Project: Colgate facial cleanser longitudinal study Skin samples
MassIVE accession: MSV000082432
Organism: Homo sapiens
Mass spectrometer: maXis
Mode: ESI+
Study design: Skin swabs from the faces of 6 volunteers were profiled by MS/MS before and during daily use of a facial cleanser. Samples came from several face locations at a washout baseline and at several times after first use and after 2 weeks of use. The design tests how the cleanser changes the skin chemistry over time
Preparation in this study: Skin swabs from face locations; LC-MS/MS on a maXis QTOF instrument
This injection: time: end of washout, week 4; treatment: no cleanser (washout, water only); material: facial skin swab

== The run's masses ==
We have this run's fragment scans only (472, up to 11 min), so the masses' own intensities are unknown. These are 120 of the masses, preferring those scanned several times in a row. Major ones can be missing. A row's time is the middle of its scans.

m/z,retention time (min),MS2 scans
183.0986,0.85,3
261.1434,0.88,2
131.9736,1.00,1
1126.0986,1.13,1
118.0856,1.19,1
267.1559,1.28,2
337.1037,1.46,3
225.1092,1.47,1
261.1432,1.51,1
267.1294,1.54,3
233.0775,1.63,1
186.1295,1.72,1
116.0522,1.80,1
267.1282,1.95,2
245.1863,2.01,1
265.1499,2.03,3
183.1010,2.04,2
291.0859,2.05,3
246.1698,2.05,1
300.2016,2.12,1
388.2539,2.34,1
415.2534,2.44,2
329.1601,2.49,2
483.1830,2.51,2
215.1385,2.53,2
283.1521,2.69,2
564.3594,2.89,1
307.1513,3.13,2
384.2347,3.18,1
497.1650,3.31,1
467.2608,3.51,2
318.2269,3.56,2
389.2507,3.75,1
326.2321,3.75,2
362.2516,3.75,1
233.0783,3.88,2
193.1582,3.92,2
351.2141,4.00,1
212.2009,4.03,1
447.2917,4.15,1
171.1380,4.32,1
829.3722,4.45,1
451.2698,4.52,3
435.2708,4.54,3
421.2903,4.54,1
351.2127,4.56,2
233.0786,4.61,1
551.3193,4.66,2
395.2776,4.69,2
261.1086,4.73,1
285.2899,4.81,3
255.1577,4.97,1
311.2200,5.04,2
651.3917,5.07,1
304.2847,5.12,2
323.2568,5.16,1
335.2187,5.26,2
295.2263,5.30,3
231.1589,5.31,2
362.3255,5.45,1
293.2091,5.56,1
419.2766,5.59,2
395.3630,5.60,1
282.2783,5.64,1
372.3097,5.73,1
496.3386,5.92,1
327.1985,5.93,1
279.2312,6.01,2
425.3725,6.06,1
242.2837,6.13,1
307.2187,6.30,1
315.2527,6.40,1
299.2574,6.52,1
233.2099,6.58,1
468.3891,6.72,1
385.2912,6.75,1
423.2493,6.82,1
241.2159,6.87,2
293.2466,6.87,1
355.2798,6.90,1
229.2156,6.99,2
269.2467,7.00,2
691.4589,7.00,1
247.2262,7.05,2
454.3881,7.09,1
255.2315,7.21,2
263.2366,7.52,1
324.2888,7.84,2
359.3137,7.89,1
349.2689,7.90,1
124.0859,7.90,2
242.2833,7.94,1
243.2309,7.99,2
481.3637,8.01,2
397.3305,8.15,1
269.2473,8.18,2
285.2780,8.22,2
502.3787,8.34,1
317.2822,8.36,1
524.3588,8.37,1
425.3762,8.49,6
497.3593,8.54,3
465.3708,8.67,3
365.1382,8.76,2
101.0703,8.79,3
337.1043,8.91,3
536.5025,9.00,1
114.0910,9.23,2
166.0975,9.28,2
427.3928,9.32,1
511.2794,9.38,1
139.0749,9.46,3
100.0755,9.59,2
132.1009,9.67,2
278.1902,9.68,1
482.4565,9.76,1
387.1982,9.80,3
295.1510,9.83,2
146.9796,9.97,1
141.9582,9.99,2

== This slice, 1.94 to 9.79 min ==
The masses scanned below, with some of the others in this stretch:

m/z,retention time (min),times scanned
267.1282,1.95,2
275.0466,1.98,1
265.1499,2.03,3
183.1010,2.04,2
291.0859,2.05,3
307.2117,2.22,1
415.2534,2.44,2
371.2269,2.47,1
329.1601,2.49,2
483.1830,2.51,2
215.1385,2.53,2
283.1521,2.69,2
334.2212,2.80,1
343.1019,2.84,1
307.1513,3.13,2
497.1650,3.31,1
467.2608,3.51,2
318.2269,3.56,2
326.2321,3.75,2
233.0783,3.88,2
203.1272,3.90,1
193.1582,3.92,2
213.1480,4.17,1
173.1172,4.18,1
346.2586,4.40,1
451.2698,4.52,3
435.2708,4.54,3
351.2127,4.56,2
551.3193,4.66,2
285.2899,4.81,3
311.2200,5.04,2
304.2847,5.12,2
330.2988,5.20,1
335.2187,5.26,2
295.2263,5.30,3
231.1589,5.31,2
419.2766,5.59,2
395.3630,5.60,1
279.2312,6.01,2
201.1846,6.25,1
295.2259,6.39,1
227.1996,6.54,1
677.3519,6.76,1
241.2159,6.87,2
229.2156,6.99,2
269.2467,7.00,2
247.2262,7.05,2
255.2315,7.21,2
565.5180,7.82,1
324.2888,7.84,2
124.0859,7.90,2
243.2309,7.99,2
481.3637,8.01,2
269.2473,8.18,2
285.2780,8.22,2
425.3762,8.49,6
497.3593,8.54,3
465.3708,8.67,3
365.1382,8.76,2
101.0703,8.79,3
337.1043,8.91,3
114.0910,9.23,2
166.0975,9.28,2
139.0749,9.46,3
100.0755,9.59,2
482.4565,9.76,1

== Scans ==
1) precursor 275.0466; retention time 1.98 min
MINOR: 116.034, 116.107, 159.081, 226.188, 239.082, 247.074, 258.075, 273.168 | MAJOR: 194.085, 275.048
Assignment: [M+H]+ of C13H10N2O3S; best candidate, uncertain: Ensulizole, O=S(=O)(O)c1ccc2nc(-c3ccccc3)[nH]c2c1.

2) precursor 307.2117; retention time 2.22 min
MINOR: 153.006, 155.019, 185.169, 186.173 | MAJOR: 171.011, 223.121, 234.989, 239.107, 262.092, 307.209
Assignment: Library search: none. No confident formula.

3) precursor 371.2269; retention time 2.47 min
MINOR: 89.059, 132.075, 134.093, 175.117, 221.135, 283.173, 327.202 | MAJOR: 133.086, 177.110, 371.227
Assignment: The ion is C16H35O9+. Confidence 0.97.
Fragment ions:
- 371.227 precursor
- 327.202 C14H31O8+ (C2H4O lost)
- 283.173 C12H27O7+ (C4H8O2 lost)
- 133.086 C6H13O3+
- 89.059 C4H9O2+

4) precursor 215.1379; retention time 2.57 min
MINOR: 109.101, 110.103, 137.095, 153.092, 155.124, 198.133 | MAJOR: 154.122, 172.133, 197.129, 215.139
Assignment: The ion is C10H19N2O3+. Confidence 1.00.
Fragment ions:
- 215.139 precursor
- 197.129 C10H17N2O2+ (H2O lost)
- 172.133 C9H18NO2+ (HNCO lost)
- 154.122 C9H16NO+ (CH3NO2 lost)
- 137.095 C9H13O+ (CH6N2O2 lost)
- 109.101 C8H13+ (C2H6N2O3 lost)

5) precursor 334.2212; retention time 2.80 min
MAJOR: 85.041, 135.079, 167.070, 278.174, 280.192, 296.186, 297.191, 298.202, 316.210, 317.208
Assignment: Best formula C16H31NO6 as [M+H]+; not identified further.
Fragment ions:
- 316.210 C16H30NO5+ (H2O lost)
- 298.202 C16H28NO4+ (2 H2O lost)
- 280.192 C16H26NO3+ (3 H2O lost)
- 167.070 C9H11O3+

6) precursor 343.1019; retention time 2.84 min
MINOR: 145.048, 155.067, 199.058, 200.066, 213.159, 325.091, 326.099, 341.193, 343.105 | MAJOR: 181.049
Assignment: The ion is C15H19O9+. Confidence 1.00.
Fragment ions:
- 343.105 precursor
- 325.091 C15H17O8+ (H2O lost)
- 199.058 C9H11O5+ (C6H8O4 lost)
- 181.049 C9H9O4+ (C6H10O5 lost)
- 145.048 C6H9O4+ (C9H10O5 lost)

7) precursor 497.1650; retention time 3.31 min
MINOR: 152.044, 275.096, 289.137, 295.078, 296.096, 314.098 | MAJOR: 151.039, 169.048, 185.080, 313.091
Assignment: C23H29O12+; most likely C23H28O12 as [M+H]+. No structure assigned. Confidence 0.98. Likely class: Tannins.
Possible structures for C23H28O12 [M+H]+ (probability):
- COc1cc(C(=O)OCC2OC(Oc3cc(OC)c(OC)c(OC)c3)C(O)C(O)C2O)ccc1O, p=44%
- none of these, p=56%
Fragment ions:
- 313.091 C14H17O8+ (C9H12O4 lost)
- 275.096 C8H19O10+
- 185.080 C9H13O4+
- 169.048 C8H9O4+
- 151.039 C8H7O3+

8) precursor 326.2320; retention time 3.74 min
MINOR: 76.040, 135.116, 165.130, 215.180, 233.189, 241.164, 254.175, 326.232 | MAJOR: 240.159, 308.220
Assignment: C18H32NO4+; most likely C18H31NO4 as [M+H]+. No structure assigned. Confidence 0.85. Likely class: Carboxylic acids and derivatives.
Fragment ions:
- 326.232 precursor
- 308.220 C18H30NO3+ (H2O lost)
- 254.175 C14H24NO3+ (C4H8O lost)
- 240.159 C13H22NO3+ (C5H10O lost)
- 233.189 C16H25O+ (C2H7NO3 lost)
- 215.180 C16H23+
- 135.116 C10H15+ (C8H17NO4 lost)
- 76.040 C2H6NO2+

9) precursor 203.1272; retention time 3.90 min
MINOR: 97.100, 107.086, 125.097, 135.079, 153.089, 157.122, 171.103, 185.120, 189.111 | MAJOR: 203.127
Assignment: C10H19O4+; most likely C10H18O4 as [M+H]+. No structure assigned. Confidence 0.94.
Possible structures for C10H18O4 [M+H]+ (probability):
- COC(=O)CCCCCCCC(=O)O, p=45%
- Sebacic acid, O=C(O)CCCCCCCCC(=O)O, p=21%
- none of these, p=34%
Fragment ions:
- 203.127 precursor
- 189.111 C9H17O4+ (CH2 lost)
- 157.122 C9H17O2+ (CH2O2 lost)
- 135.079 C9H11O+
- 125.097 C8H13O+ (C2H6O3 lost)
- 107.086 C8H11+
- 97.100 C7H13+ (C3H6O4 lost)

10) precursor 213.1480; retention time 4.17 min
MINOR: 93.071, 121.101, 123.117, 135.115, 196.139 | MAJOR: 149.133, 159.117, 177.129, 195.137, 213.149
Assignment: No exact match. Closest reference: Loliolide, CC1(C)CC(O)CC2(C)OC(=O)C=C12 ([M+H]+ 197.1172), shifted by +16.0313 (+CH4). Ion C12H21O3+, neutral C12H20O3. The link is tentative.
Fragment ions:
- 213.149 precursor
- 195.137 C12H19O2+ (H2O lost)
- 177.129 C12H17O+ (2 H2O lost)
- 159.117 C12H15+ (3 H2O lost)
- 149.133 C11H17+ (CH2O2 + H2O lost)
- 123.117 C9H15+ (C3H6O3 lost)
- 121.101 C9H13+ (C3H8O3 lost)
- 93.071 C7H9+ (C5H12O3 lost)

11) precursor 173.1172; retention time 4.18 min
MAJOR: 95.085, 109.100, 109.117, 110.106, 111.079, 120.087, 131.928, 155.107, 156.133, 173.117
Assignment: C9H17O3+; most likely C9H16O3 as [M+H]+. No structure assigned. Confidence 0.90.
Fragment ions:
- 173.117 precursor
- 155.107 C9H15O2+ (H2O lost)
- 111.079 C7H11O+ (C2H6O2 lost)
- 109.100 C8H13+ (CH2O2 + H2O lost)
- 95.085 C7H11+ (C2H6O3 lost)

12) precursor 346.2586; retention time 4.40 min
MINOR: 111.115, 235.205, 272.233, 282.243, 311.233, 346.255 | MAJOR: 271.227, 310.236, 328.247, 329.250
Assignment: C18H36NO5+; most likely C18H35NO5 as [M+H]+. No structure assigned. Confidence 0.96. Likely class: Carboxylic acids and derivatives.
Possible structures for C18H35NO5 [M+H]+ (probability):
- CCCCCCC(O)C(O)CCCCCCCC(=O)NCC(=O)O (in silico), p=5%
- O=C(O)CNC(=O)CCCCCCCC(O)CCCCCCCO (in silico), p=4%
- O=C(O)CNC(=O)CCCCCCCCC(O)CCCCCCO (in silico), p=4%
- none of these, p=87%
Fragment ions:
- 346.255 precursor
- 328.247 C18H34NO4+ (H2O lost)
- 310.236 C18H32NO3+ (2 H2O lost)
- 282.243 C17H32NO2+ (CH2O2 + H2O lost)
- 271.227 C16H31O3+ (C2H5NO2 lost)
- 235.205 C16H27O+
- 111.115 C8H15+

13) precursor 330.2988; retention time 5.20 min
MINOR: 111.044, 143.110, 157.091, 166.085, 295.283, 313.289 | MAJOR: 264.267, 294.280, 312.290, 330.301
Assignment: The ion is C19H40NO3+. Confidence 0.93.
Fragment ions:
- 330.301 precursor
- 312.290 C19H38NO2+ (H2O lost)
- 294.280 C19H36NO+ (2 H2O lost)
- 264.267 C18H34N+
- 111.044 C6H7O2+

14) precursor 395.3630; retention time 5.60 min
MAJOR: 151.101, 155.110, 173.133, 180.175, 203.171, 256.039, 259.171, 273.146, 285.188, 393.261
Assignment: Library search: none. No confident formula. Fragments with one fitting formula: 173.133 C13H17+.

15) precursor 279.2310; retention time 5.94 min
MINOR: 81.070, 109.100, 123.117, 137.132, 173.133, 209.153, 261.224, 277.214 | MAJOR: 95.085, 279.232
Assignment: The ion is C18H31O2+. Confidence 1.00.
Fragment ions:
- 279.232 precursor
- 209.153 C13H21O2+ (C5H10 lost)
- 137.132 C10H17+ (C8H14O2 lost)
- 123.117 C9H15+ (C9H16O2 lost)
- 109.100 C8H13+ (C10H18O2 lost)
- 95.085 C7H11+ (C11H20O2 lost)
- 81.070 C6H9+ (C12H22O2 lost)

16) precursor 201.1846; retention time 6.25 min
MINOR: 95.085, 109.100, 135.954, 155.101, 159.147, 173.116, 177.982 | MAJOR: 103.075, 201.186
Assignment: C12H25O2+; most likely C12H24O2 as [M+H]+. No structure assigned. Confidence 0.95.
Possible structures for C12H24O2 [M+H]+ (probability):
- Decyl acetate, CCCCCCCCCCOC(C)=O, p=43%
- 5-methylhexyl pentanoate, CCCCC(=O)OCCCCC(C)C, p=8%
- none of these, p=49%
Fragment ions:
- 201.186 precursor
- 109.100 C8H13+
- 103.075 C5H11O2+ (C7H14 lost)
- 95.085 C7H11+

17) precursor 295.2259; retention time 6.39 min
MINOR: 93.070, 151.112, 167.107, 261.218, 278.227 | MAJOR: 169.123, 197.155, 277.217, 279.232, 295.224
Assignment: The ion is C18H31O3+. Confidence 0.99. Likely class: Fatty Acyls.
Fragment ions:
- 295.224 precursor
- 277.217 C18H29O2+ (H2O lost)
- 197.155 C12H21O2+ (C6H10O lost)
- 169.123 C10H17O2+ (C8H14O lost)
- 167.107 C10H15O2+ (C8H16O lost)
- 151.112 C10H15O+ (C8H16O2 lost)
- 93.070 C7H9+

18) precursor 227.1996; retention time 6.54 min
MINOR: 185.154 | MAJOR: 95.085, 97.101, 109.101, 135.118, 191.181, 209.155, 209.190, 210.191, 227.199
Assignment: C14H27O2+; most likely C14H26O2 as [M+H]+. No structure assigned. Confidence 0.91.
Fragment ions:
- 227.199 precursor
- 209.190 C14H25O+ (H2O lost)
- 191.181 C14H23+ (2 H2O lost)
- 185.154 C11H21O2+ (C3H6 lost)
- 109.101 C8H13+ (C6H14O2 lost)
- 97.101 C7H13+ (C7H14O2 lost)
- 95.085 C7H11+ (C7H16O2 lost)

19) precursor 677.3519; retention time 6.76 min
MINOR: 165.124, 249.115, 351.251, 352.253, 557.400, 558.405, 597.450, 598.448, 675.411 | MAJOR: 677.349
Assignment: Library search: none. No confident formula.

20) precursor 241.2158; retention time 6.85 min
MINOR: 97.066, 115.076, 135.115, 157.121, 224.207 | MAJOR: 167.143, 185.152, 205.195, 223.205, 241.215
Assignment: C15H29O2+; most likely C15H28O2 as [M+H]+. No structure assigned. Confidence 0.92.
Fragment ions:
- 241.215 precursor
- 223.205 C15H27O+ (H2O lost)
- 205.195 C15H25+ (2 H2O lost)
- 185.152 C11H21O2+ (C4H8 lost)
- 167.143 C11H19O+ (C4H10O lost)
- 157.121 C9H17O2+ (C6H12 lost)
- 115.076 C6H11O2+ (C9H18 lost)
- 97.066 C6H9O+ (C9H20O lost)

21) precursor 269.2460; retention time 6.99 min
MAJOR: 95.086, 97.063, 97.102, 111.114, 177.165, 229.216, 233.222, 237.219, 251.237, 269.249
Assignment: The ion is C17H33O2+. Confidence 0.90.
Fragment ions:
- 269.249 precursor
- 251.237 C17H31O+ (H2O lost)
- 237.219 C16H29O+ (CH4O lost)
- 229.216 C14H29O2+ (C3H4 lost)
- 97.102 C7H13+ (C10H20O2 lost)
- 95.086 C7H11+ (C10H22O2 lost)

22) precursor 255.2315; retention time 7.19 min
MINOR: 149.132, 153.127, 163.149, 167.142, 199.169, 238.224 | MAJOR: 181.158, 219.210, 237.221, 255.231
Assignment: C16H31O2+; most likely C16H30O2 as [M+H]+. No structure assigned. Confidence 0.99.
Fragment ions:
- 255.231 precursor
- 237.221 C16H29O+ (H2O lost)
- 219.210 C16H27+ (2 H2O lost)
- 199.169 C12H23O2+ (C4H8 lost)
- 181.158 C12H21O+ (C4H10O lost)
- 167.142 C11H19O+ (C5H12O lost)
- 153.127 C10H17O+ (C6H14O lost)

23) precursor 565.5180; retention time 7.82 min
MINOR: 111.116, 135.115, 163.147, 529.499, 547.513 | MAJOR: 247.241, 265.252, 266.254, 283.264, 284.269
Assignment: The ion is C36H69O4+. Confidence 1.00. Likely class: Fatty Acyls.
Fragment ions:
- 529.499 C36H65O2+ (2 H2O lost)
- 283.264 C18H35O2+
- 265.252 C18H33O+
- 247.241 C18H31+
- 163.147 C12H19+
- 111.116 C8H15+

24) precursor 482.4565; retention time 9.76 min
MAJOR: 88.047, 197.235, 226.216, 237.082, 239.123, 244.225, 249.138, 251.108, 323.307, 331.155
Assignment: The ion is C30H60NO3+. This scan alone may not settle the call. Some main peaks are unassigned, so the spectrum may be mixed.

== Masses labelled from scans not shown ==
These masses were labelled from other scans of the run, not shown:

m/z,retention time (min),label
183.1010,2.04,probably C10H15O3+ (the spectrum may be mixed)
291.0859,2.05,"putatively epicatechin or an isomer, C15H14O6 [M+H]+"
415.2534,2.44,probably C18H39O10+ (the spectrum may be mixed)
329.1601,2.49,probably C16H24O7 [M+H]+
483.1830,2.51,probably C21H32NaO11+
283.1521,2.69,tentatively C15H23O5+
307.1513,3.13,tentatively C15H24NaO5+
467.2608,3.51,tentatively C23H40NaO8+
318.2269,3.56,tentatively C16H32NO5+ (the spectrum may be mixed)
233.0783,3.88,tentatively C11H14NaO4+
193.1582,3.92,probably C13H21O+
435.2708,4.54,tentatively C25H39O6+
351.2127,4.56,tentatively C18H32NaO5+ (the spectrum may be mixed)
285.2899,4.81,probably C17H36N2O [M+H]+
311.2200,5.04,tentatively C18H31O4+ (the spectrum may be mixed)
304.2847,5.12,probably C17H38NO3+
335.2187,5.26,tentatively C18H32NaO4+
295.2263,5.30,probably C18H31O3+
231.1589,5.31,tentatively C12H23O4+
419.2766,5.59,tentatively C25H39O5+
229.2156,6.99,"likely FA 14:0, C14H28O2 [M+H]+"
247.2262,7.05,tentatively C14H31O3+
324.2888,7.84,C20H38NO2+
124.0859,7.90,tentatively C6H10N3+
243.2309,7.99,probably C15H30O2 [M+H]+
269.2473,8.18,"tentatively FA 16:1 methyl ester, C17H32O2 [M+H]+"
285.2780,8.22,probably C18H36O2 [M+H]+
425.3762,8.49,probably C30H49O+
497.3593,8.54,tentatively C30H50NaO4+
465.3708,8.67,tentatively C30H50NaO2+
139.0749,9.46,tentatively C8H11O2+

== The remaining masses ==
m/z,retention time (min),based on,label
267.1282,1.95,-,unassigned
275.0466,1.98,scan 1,"tentatively Ensulizole, C13H10N2O3S [M+H]+, usually a lab contaminant"
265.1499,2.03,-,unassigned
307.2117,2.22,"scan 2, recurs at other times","unassigned (perhaps background, or a peak's tail)"
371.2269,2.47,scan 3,C16H35O9+
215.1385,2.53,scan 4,C10H19N2O3+
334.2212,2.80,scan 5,probably C16H31NO6 [M+H]+
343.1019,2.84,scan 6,C15H19O9+
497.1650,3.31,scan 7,probably C23H28O12 [M+H]+
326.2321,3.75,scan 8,probably C18H31NO4 [M+H]+
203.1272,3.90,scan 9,probably C10H18O4 [M+H]+
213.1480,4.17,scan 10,probably C12H20O3 [M+H]+
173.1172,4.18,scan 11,probably C9H16O3 [M+H]+
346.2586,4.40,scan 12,probably C18H35NO5 [M+H]+
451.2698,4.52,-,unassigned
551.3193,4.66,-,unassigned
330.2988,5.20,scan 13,C19H40NO3+
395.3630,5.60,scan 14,unassigned
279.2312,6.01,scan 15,C18H31O2+
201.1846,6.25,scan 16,probably C12H24O2 [M+H]+
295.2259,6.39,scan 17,C18H31O3+
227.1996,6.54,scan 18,probably C14H26O2 [M+H]+
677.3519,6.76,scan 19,unassigned
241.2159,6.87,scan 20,probably C15H28O2 [M+H]+
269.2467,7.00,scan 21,C17H33O2+
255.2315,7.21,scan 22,probably C16H30O2 [M+H]+
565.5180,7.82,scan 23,C36H69O4+
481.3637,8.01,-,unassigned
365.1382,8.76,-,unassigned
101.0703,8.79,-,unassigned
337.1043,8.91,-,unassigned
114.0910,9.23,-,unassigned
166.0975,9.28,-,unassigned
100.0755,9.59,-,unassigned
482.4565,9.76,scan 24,probably C30H60NO3+ (the spectrum may be mixed)